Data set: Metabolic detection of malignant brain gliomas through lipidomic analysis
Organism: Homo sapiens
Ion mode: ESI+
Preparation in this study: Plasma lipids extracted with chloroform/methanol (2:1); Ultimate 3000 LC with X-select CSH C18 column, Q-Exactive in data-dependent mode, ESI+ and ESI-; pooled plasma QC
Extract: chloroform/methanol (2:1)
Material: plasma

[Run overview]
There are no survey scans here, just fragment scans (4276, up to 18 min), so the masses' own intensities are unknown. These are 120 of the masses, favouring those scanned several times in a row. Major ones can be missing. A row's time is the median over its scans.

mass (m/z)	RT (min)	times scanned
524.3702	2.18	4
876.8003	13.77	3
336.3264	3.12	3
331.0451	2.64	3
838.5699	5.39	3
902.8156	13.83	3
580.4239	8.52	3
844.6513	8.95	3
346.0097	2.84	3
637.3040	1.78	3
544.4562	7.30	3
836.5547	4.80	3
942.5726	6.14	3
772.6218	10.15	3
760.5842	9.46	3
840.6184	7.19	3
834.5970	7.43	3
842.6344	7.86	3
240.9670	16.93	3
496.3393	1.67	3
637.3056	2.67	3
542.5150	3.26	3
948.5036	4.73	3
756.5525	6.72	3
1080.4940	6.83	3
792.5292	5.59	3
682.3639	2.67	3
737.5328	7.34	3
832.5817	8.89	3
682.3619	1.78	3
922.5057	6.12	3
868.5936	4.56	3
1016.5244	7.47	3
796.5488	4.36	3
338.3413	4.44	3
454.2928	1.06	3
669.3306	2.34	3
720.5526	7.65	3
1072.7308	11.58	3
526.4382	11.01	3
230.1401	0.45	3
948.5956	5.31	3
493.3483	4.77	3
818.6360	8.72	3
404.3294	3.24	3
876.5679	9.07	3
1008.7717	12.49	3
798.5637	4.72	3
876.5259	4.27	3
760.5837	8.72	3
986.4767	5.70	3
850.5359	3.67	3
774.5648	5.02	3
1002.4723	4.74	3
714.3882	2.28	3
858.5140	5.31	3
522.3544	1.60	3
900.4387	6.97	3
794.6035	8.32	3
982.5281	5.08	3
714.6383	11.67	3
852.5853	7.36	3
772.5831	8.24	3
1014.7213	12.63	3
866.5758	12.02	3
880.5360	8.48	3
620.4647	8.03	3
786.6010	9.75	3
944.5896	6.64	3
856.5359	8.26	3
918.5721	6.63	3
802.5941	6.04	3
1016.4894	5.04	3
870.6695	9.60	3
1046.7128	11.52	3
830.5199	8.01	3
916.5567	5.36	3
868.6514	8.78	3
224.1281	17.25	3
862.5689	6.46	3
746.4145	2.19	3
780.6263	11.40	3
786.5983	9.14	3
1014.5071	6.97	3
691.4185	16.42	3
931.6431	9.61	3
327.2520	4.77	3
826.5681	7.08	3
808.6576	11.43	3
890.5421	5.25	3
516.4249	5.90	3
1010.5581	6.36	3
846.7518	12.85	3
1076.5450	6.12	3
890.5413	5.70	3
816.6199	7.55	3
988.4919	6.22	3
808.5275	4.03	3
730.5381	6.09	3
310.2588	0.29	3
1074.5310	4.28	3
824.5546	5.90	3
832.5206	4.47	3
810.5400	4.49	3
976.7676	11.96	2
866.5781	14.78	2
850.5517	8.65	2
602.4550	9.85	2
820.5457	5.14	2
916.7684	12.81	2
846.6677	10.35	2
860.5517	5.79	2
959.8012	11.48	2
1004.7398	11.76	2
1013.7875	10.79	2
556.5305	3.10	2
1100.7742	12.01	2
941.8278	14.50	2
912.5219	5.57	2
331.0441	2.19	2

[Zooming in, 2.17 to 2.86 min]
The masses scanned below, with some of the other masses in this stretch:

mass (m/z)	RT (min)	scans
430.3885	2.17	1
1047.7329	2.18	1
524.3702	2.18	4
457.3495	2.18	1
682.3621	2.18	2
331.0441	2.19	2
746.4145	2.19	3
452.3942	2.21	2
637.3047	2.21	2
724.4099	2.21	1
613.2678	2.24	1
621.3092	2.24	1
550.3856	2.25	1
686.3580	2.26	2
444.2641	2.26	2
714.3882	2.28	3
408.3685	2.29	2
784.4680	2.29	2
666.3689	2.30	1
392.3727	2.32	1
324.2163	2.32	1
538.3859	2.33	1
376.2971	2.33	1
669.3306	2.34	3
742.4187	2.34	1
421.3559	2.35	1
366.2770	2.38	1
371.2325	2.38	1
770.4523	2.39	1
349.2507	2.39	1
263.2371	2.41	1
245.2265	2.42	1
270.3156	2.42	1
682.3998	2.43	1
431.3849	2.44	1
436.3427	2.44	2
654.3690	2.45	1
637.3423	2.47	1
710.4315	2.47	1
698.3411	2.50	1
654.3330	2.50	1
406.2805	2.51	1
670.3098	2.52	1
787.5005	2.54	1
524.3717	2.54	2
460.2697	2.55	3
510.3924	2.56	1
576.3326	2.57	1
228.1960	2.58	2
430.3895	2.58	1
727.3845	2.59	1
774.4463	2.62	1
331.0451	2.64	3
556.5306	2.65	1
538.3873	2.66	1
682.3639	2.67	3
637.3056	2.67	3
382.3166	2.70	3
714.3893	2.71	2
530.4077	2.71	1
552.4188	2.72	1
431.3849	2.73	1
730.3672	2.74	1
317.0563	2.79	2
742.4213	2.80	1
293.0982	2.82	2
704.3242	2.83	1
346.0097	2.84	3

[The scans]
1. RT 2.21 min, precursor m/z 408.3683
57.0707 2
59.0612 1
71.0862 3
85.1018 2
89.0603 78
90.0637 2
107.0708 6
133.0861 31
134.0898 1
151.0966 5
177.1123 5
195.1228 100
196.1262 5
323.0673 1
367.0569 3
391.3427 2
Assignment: Tentatively 2-[2-[2-(2-tetradecoxyethoxy)ethoxy]ethoxy]ethanol, CCCCCCCCCCCCCCOCCOCCOCCOCCO or a related isomer (C22H46O5, [M+NH4]+). Confidence 0.64.
Peak formulas, by exact mass: 195.1228 = C8H19O5+ | 151.0966 = C6H15O4+ | 107.0708 = C4H11O3+

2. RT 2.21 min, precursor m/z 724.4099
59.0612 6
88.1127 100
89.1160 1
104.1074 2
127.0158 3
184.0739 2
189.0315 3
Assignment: Low-mass fragments fit 88.1127 C5H14N+, 59.0612 C2H7N2+.

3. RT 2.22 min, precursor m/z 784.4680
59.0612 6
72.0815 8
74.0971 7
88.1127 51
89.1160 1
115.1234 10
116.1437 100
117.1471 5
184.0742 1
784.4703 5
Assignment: Low-mass fragments fit 116.1437 C7H18N+, 115.1234 C6H15N2+, 88.1127 C5H14N+, 74.0971 C4H12N+, 72.0815 C4H10N+, 59.0612 C2H7N2+.

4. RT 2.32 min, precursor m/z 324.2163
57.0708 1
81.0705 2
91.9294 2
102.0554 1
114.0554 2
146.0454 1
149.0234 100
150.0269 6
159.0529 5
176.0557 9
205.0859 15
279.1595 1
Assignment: Tentatively 2-O-(3-methylbutyl) 1-O-pentyl benzene-1,2-dicarboxylate, CCCCCOC(=O)c1ccccc1C(=O)OCCC(C)C or a related isomer (C18H26O4, [M+NH4]+). Confidence 0.50.
Peak formulas, by exact mass: 149.0234 = C8H5O3+

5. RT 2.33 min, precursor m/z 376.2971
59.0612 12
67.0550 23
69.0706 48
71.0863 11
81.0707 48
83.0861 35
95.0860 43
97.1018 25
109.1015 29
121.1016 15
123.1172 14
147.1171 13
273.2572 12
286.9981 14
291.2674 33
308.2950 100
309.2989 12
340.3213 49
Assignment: Mass differences fit HCl to 340.3213. Low-mass fragments fit 147.1171 C11H15+, 123.1172 C9H15+, 121.1016 C9H13+, 109.1015 C8H13+, 97.1018 C7H13+, 95.0860 C7H11+, 83.0861 C6H11+, 81.0707 C6H9+, 71.0863 C5H11+, 69.0706 C5H9+, 67.0550 C5H7+, 59.0612 C2H7N2+.

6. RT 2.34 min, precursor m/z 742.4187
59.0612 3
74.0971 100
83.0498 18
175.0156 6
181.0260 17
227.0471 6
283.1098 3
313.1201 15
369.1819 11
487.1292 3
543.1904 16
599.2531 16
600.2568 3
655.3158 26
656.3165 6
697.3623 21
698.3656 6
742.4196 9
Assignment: Mass differences fit C2H7N to 697.3623. Low-mass fragments fit 83.0498 C5H7O+, 74.0971 C4H12N+.

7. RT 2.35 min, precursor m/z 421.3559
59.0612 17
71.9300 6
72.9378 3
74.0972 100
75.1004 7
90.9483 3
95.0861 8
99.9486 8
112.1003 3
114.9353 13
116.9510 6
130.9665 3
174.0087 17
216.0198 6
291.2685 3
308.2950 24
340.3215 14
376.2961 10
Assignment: Low-mass fragments fit 95.0861 C7H11+, 74.0972 C4H12N+, 59.0612 C2H7N2+. Tentative formulas, best first: C29H45N2+ 0.12.

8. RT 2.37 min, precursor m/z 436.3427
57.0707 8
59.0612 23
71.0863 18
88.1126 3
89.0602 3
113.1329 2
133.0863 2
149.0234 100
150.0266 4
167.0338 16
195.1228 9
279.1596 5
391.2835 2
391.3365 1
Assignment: C26H46NO4+; most likely C26H42O4 as [M+NH4]+. No structure assigned. Confidence 0.86.
Peak formulas, by exact mass: 279.1596 = C16H23O4+ | 167.0338 = C8H7O4+ | 149.0234 = C8H5O3+ | 71.0863 = C5H11+ | 57.0707 = C4H9+

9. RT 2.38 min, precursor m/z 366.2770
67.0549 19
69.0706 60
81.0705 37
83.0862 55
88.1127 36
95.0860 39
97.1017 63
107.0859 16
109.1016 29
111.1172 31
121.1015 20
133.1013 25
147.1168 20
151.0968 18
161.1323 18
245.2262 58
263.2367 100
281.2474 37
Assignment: Best ion formula, uncertain: C19H41ClNO3+. Another ion of the same compound would help confirm this. Confidence 0.80.
Peak formulas, by exact mass: 161.1323 = C12H17+ | 147.1168 = C11H15+ | 133.1013 = C10H13+ | 121.1015 = C9H13+ | 111.1172 = C8H15+ | 109.1016 = C8H13+ | 107.0859 = C8H11+ | 97.1017 = C7H13+ | 95.0860 = C7H11+ | 83.0862 = C6H11+ | 81.0705 = C6H9+ | 69.0706 = C5H9+ | 67.0549 = C5H7+

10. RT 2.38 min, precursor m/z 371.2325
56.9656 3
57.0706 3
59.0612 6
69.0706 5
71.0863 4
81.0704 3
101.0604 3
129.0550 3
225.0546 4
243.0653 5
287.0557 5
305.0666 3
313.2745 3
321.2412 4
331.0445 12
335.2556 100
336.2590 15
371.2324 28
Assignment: C19H37ClNaO3+; most likely C19H37ClO3 as [M+Na]+. No structure assigned. A better scan would help confirm this. Confidence 0.85.
Peak formulas, by exact mass: 371.2324 = C19H37ClNaO3+ precursor | 335.2556 = C19H36NaO3+ (loss of HCl) | 321.2412 = C18H34NaO3+ (loss of CH3Cl) | 71.0863 = C5H11+ | 69.0706 = C5H9+
Chance of each structure for C19H37ClO3 [M+Na]+: methyl 9-chloro-10-hydroxyoctadecanoate, CCCCCCCCC(O)C(Cl)CCCCCCCC(=O)OC 9% | methyl 10-chloro-9-hydroxyoctadecanoate, CCCCCCCCC(Cl)C(O)CCCCCCCC(=O)OC 8% | (3-chloro-2-hydroxypropyl) hexadecanoate, CCCCCCCCCCCCCCCC(=O)OCC(O)CCl 6% | methyl 11-chloro-12-hydroxyoctadecanoate, CCCCCCC(O)C(Cl)CCCCCCCCCC(=O)OC 5% | methyl 12-chloro-11-hydroxyoctadecanoate, CCCCCCC(Cl)C(O)CCCCCCCCCC(=O)OC 4% | not listed 68%

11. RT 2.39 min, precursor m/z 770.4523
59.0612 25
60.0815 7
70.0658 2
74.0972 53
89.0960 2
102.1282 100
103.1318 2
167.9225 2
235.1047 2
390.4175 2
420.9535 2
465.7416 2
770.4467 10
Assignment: Low-mass fragments fit 102.1282 C6H16N+, 74.0972 C4H12N+, 60.0815 C3H10N+, 59.0612 C2H7N2+.

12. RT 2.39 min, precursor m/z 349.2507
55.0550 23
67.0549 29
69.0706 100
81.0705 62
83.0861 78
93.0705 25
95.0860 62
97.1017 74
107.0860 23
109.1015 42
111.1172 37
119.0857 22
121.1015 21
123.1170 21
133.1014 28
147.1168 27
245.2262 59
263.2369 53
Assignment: Elutes with scan 10, and the two masses fit one molecule, C19H37ClO3, as [M+Na]+ there and [M+H]+ here. That would make the ion C19H38ClO3+.
Peak formulas, by exact mass: 263.2369 = C18H31O+ | 245.2262 = C18H29+ | 147.1168 = C11H15+ | 133.1014 = C10H13+ | 123.1170 = C9H15+ | 121.1015 = C9H13+ | 119.0857 = C9H11+ | 111.1172 = C8H15+ | 109.1015 = C8H13+ | 107.0860 = C8H11+ | 97.1017 = C7H13+ | 95.0860 = C7H11+ | 93.0705 = C7H9+ | 83.0861 = C6H11+ | 81.0705 = C6H9+ | 69.0706 = C5H9+ | 67.0549 = C5H7+ | 55.0550 = C4H7+

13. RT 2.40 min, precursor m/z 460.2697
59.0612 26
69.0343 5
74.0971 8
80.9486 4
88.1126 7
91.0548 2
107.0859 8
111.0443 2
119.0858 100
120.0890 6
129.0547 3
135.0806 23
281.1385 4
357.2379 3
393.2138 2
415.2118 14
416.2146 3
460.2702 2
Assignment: Mass differences fit C2H7N to 415.2118. Low-mass fragments fit 119.0858 C9H11+, 107.0859 C8H11+, 88.1126 C5H14N+, 74.0971 C4H12N+, 59.0612 C2H7N2+. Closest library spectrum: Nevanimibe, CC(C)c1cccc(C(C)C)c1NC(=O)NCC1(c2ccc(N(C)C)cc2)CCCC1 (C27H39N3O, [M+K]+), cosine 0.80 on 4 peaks; too weak to name it.

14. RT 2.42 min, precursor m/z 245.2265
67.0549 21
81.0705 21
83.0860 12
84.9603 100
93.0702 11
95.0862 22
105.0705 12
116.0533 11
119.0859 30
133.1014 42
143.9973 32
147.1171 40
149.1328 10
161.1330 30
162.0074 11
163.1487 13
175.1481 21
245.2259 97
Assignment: Ion formula C18H29+; adduct and structure open. Confidence 1.00.
Peak formulas, by exact mass: 245.2259 = C18H29+ precursor | 175.1481 = C13H19+ (loss of C5H10) | 163.1487 = C12H19+ (loss of C6H10) | 161.1330 = C12H17+ (loss of C6H12) | 149.1328 = C11H17+ (loss of C7H12) | 147.1171 = C11H15+ (loss of C7H14) | 133.1014 = C10H13+ | 119.0859 = C9H11+ | 105.0705 = C8H9+ | 95.0862 = C7H11+ | 93.0702 = C7H9+ | 83.0860 = C6H11+ | 81.0705 = C6H9+ | 67.0549 = C5H7+

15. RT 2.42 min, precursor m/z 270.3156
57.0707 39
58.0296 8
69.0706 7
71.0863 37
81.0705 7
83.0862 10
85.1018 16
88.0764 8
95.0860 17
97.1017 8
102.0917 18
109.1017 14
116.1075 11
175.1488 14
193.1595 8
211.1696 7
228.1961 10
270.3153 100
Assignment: Ion formula C18H40N+; adduct and structure open.

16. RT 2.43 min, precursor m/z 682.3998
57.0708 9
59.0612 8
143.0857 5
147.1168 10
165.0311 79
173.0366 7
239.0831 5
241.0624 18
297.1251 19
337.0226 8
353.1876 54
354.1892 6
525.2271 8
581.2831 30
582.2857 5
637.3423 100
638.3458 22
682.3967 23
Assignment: Mass differences fit C2H7N to 637.3423. Low-mass fragments fit 147.1168 C11H15+, 59.0612 C2H7N2+, 57.0708 C4H9+.

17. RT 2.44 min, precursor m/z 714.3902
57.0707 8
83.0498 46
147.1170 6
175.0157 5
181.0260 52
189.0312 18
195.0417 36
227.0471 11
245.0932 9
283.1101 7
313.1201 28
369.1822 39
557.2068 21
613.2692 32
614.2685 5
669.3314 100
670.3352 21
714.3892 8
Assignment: Low-mass fragments fit 147.1170 C11H15+, 83.0498 C5H7O+, 57.0707 C4H9+.

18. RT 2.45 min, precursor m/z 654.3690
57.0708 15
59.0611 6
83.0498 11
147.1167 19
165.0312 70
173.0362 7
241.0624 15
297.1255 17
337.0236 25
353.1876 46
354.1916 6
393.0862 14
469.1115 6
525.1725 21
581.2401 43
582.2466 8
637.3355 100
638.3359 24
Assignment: Low-mass fragments fit 147.1167 C11H15+, 83.0498 C5H7O+, 59.0611 C2H7N2+, 57.0708 C4H9+.

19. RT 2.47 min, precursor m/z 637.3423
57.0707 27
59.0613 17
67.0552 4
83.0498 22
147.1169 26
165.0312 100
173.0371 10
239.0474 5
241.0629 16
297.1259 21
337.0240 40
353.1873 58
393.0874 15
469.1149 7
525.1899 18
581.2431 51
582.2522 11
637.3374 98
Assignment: Low-mass fragments fit 147.1169 C11H15+, 83.0498 C5H7O+, 59.0613 C2H7N2+, 57.0707 C4H9+.

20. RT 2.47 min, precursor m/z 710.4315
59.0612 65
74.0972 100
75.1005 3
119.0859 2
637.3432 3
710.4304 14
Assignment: Best ion formula, uncertain: C36H66NNaO9P+. Another ion of the same compound would help confirm this. Confidence 0.70.
Peak formulas, by exact mass: 74.0972 = C4H12N+

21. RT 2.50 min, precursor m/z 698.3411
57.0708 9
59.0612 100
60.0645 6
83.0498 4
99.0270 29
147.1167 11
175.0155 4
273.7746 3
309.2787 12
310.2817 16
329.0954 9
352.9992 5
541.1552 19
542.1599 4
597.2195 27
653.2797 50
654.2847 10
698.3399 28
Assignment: Low-mass fragments fit 147.1167 C11H15+, 59.0612 C2H7N2+, 57.0708 C4H9+.

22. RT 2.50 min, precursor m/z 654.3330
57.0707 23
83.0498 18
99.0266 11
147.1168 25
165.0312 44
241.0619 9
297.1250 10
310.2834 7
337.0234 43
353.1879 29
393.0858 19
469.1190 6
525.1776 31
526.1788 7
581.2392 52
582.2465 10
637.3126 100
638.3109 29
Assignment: Best ion formula, uncertain: C33H54NO8P2+. A better scan would help confirm this.

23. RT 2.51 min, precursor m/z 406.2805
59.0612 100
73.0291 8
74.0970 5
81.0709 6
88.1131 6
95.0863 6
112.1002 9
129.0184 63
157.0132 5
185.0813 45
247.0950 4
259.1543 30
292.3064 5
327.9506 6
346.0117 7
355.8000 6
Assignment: Best ion formula, uncertain: C20H40NO7+. Confidence 0.72.
Peak formulas, by exact mass: 259.1543 = C13H23O5+ | 185.0813 = C9H13O4+ | 157.0132 = C6H5O5+ | 129.0184 = C5H5O4+ | 95.0863 = C7H11+ | 81.0709 = C6H9+ | 73.0291 = C3H5O2+
Chance of each structure for C20H36O7 [M+NH4]+: tributyl 2-ethoxypropane-1,2,3-tricarboxylate, CCCCOC(=O)CC(CC(=O)OCCCC)(OCC)C(=O)OCCCC 8% | CCCCCCOC(=O)CC(O)(CC(=O)OCCCC)C(=O)OCCCC (in silico) 6% | not listed 86%

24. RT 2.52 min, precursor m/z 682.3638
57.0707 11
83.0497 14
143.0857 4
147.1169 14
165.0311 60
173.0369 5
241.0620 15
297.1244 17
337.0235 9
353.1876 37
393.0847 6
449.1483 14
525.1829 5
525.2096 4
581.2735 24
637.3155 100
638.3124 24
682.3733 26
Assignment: Formula C37H44FN9O3 ([M+H]+), rings plus double bonds: 20. No structure assigned.
Peak formulas, by exact mass: 638.3124 = C35H39FN8O3+• | 637.3155 = C36H40FN7O3+• | 581.2735 = C36H32FN7+• | 525.2096 = C29H26FN6O3+ | 525.1829 = C27H22FN8O3+ | 241.0620 = C13H9N2O3+ | 173.0369 = C6H6FN2O3+ | 165.0311 = C7H5N2O3+ | 147.1169 = C11H15+ | 143.0857 = C11H11+ | 83.0497 = C5H7O+ | 57.0707 = C4H9+

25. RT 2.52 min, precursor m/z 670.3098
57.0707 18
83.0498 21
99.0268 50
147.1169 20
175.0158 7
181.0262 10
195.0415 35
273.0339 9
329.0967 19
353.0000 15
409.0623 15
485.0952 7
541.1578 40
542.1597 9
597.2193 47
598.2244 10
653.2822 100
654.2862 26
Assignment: Low-mass fragments fit 147.1169 C11H15+, 83.0498 C5H7O+, 57.0707 C4H9+.

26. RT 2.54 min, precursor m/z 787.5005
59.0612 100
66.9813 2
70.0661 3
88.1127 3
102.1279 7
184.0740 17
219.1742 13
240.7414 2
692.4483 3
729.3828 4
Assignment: Low-mass fragments fit 102.1279 C6H16N+, 59.0612 C2H7N2+.

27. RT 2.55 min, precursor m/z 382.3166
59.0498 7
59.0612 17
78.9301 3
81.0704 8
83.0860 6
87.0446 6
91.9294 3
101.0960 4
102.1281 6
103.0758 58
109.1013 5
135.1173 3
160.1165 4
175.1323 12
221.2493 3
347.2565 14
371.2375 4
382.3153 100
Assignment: Low-mass fragments fit 135.1173 C10H15+, 109.1013 C8H13+, 102.1281 C6H16N+, 87.0446 C4H7O2+, 83.0860 C6H11+, 81.0704 C6H9+, 59.0612 C2H7N2+, 59.0498 C3H7O+.

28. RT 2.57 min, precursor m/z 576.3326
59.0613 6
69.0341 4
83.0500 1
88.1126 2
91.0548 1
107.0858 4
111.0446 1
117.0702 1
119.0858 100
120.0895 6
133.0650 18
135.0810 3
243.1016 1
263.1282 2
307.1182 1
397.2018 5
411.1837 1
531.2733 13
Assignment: Low-mass fragments fit 119.0858 C9H11+, 59.0613 C2H7N2+.

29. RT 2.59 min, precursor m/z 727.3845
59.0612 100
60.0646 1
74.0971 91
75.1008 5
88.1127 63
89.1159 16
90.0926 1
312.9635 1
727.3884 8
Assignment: Low-mass fragments fit 88.1127 C5H14N+, 74.0971 C4H12N+, 59.0612 C2H7N2+.

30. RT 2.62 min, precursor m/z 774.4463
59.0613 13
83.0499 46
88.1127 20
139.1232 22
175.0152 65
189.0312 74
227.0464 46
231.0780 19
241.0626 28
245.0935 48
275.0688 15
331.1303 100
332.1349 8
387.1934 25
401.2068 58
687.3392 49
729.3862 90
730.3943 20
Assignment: Low-mass fragments fit 139.1232 C8H15N2+, 88.1127 C5H14N+, 83.0499 C5H7O+, 59.0613 C2H7N2+.

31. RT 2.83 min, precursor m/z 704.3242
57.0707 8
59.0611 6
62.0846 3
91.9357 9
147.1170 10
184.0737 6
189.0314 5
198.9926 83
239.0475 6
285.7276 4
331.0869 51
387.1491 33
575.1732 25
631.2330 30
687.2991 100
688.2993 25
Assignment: Formula only (level 4): ion C39H45F3N5O2S+; adduct uncertain.
Peak formulas, by exact mass: 688.2993 = C38H41F3N5O2S+ (loss of CH4) | 687.2991 = C39H42F3N4O2S+ (loss of NH3) | 631.2330 = C35H34F3N4O2S+ (loss of C4H11N) | 575.1732 = C31H26F3N4O2S+ | 239.0475 = C8H10F3N2OS+ | 189.0314 = C4H8F3N2OS+ | 147.1170 = C11H15+ | 59.0611 = C2H7N2+ | 57.0707 = C4H9+

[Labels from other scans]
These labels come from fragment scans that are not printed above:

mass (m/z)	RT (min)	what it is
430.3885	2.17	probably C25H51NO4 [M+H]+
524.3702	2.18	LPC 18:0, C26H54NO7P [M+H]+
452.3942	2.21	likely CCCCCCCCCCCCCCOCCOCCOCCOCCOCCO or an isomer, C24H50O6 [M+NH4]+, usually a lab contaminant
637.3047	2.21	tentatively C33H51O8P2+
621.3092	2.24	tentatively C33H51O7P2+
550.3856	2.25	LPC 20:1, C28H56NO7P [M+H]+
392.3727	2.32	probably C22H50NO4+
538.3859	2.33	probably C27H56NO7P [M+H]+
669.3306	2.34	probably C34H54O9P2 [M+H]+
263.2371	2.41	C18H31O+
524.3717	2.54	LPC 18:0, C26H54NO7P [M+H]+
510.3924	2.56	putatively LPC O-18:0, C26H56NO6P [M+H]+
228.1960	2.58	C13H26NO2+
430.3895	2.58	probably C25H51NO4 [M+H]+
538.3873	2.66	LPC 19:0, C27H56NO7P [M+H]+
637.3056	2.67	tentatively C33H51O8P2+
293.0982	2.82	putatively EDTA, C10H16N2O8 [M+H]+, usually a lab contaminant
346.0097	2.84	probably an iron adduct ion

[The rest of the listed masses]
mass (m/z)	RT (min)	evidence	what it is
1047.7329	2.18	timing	probably [2M+H]+ of the molecule that gives 524.3702 (LPC 18:0)
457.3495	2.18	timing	probably [M+Na]+ of the molecule that gives 452.3942 (likely CCCCCCCCCCCCCCOCCOCCOCCOCCOCCO or an isomer), usually a lab contaminant
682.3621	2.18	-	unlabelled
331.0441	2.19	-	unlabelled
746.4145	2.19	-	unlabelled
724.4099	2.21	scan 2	unlabelled
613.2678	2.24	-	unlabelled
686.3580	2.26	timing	probably [M+NH4]+ of the molecule that gives 669.3306 (C34H54O9P2)
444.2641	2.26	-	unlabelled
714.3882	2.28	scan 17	unlabelled
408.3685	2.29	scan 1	tentatively 2-[2-[2-(2-tetradecoxyethoxy)ethoxy]ethoxy]ethanol or an isomer, C22H46O5 [M+NH4]+, usually a lab contaminant
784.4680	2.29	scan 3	unlabelled
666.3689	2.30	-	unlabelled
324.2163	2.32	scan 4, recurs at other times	tentatively 2-O-(3-methylbutyl) 1-O-pentyl benzene-1,2-dicarboxylate or an isomer, C18H26O4 [M+NH4]+, usually a lab contaminant (perhaps background, or a peak's tail)
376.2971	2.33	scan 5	unlabelled
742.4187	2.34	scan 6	unlabelled
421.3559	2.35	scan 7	unlabelled
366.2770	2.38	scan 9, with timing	probably [M+NH4]+ of the molecule that gives 349.2507 (C19H37ClO3)
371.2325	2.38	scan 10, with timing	probably [M+Na]+ of the molecule that gives 349.2507 (C19H37ClO3)
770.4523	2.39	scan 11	unlabelled
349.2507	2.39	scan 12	probably C19H37ClO3 [M+H]+
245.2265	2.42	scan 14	C18H29+
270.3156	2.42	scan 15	probably C18H40N+
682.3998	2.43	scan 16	unlabelled
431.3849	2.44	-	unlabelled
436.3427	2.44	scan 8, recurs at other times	probably C26H42O4 [M+NH4]+ (perhaps background, or a peak's tail)
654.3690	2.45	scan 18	unlabelled
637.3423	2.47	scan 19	unlabelled
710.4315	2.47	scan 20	tentatively C36H66NNaO9P+
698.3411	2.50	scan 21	unlabelled
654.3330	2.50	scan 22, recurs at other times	tentatively C33H54NO8P2+ (perhaps background, or a peak's tail)
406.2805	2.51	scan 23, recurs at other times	tentatively C20H40NO7+ (perhaps background, or a peak's tail)
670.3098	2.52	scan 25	unlabelled
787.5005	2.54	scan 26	unlabelled
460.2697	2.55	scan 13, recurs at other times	unlabelled (perhaps background, or a peak's tail)
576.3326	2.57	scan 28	unlabelled
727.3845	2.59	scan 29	unlabelled
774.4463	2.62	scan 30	unlabelled
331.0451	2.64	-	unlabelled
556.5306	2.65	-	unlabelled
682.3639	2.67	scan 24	probably C37H44FN9O3 [M+H]+
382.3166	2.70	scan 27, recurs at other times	unlabelled (perhaps background, or a peak's tail)
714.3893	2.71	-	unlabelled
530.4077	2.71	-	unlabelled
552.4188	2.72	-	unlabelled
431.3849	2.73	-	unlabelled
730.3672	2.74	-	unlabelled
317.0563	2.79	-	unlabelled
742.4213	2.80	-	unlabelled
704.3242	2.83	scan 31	C39H45F3N5O2S+

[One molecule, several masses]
- At 2.18 min, 2 masses probably come from one molecule, LPC 18:0 (C26H54NO7P): 524.3702 [M+H]+ and 1047.7329 [2M+H]+.
- At 2.21 min, 2 masses probably come from one molecule, likely CCCCCCCCCCCCCCOCCOCCOCCOCCOCCO or an isomer (C24H50O6), usually a lab contaminant: 452.3942 [M+NH4]+ and 457.3495 [M+Na]+.
- At 2.34 min, 2 masses probably come from one molecule, C34H54O9P2: 669.3306 [M+H]+ and 686.3580 [M+NH4]+.
- At 2.39 min, 3 masses probably come from one molecule, C19H37ClO3: 349.2507 [M+H]+, 371.2325 [M+Na]+ and 366.2770 [M+NH4]+.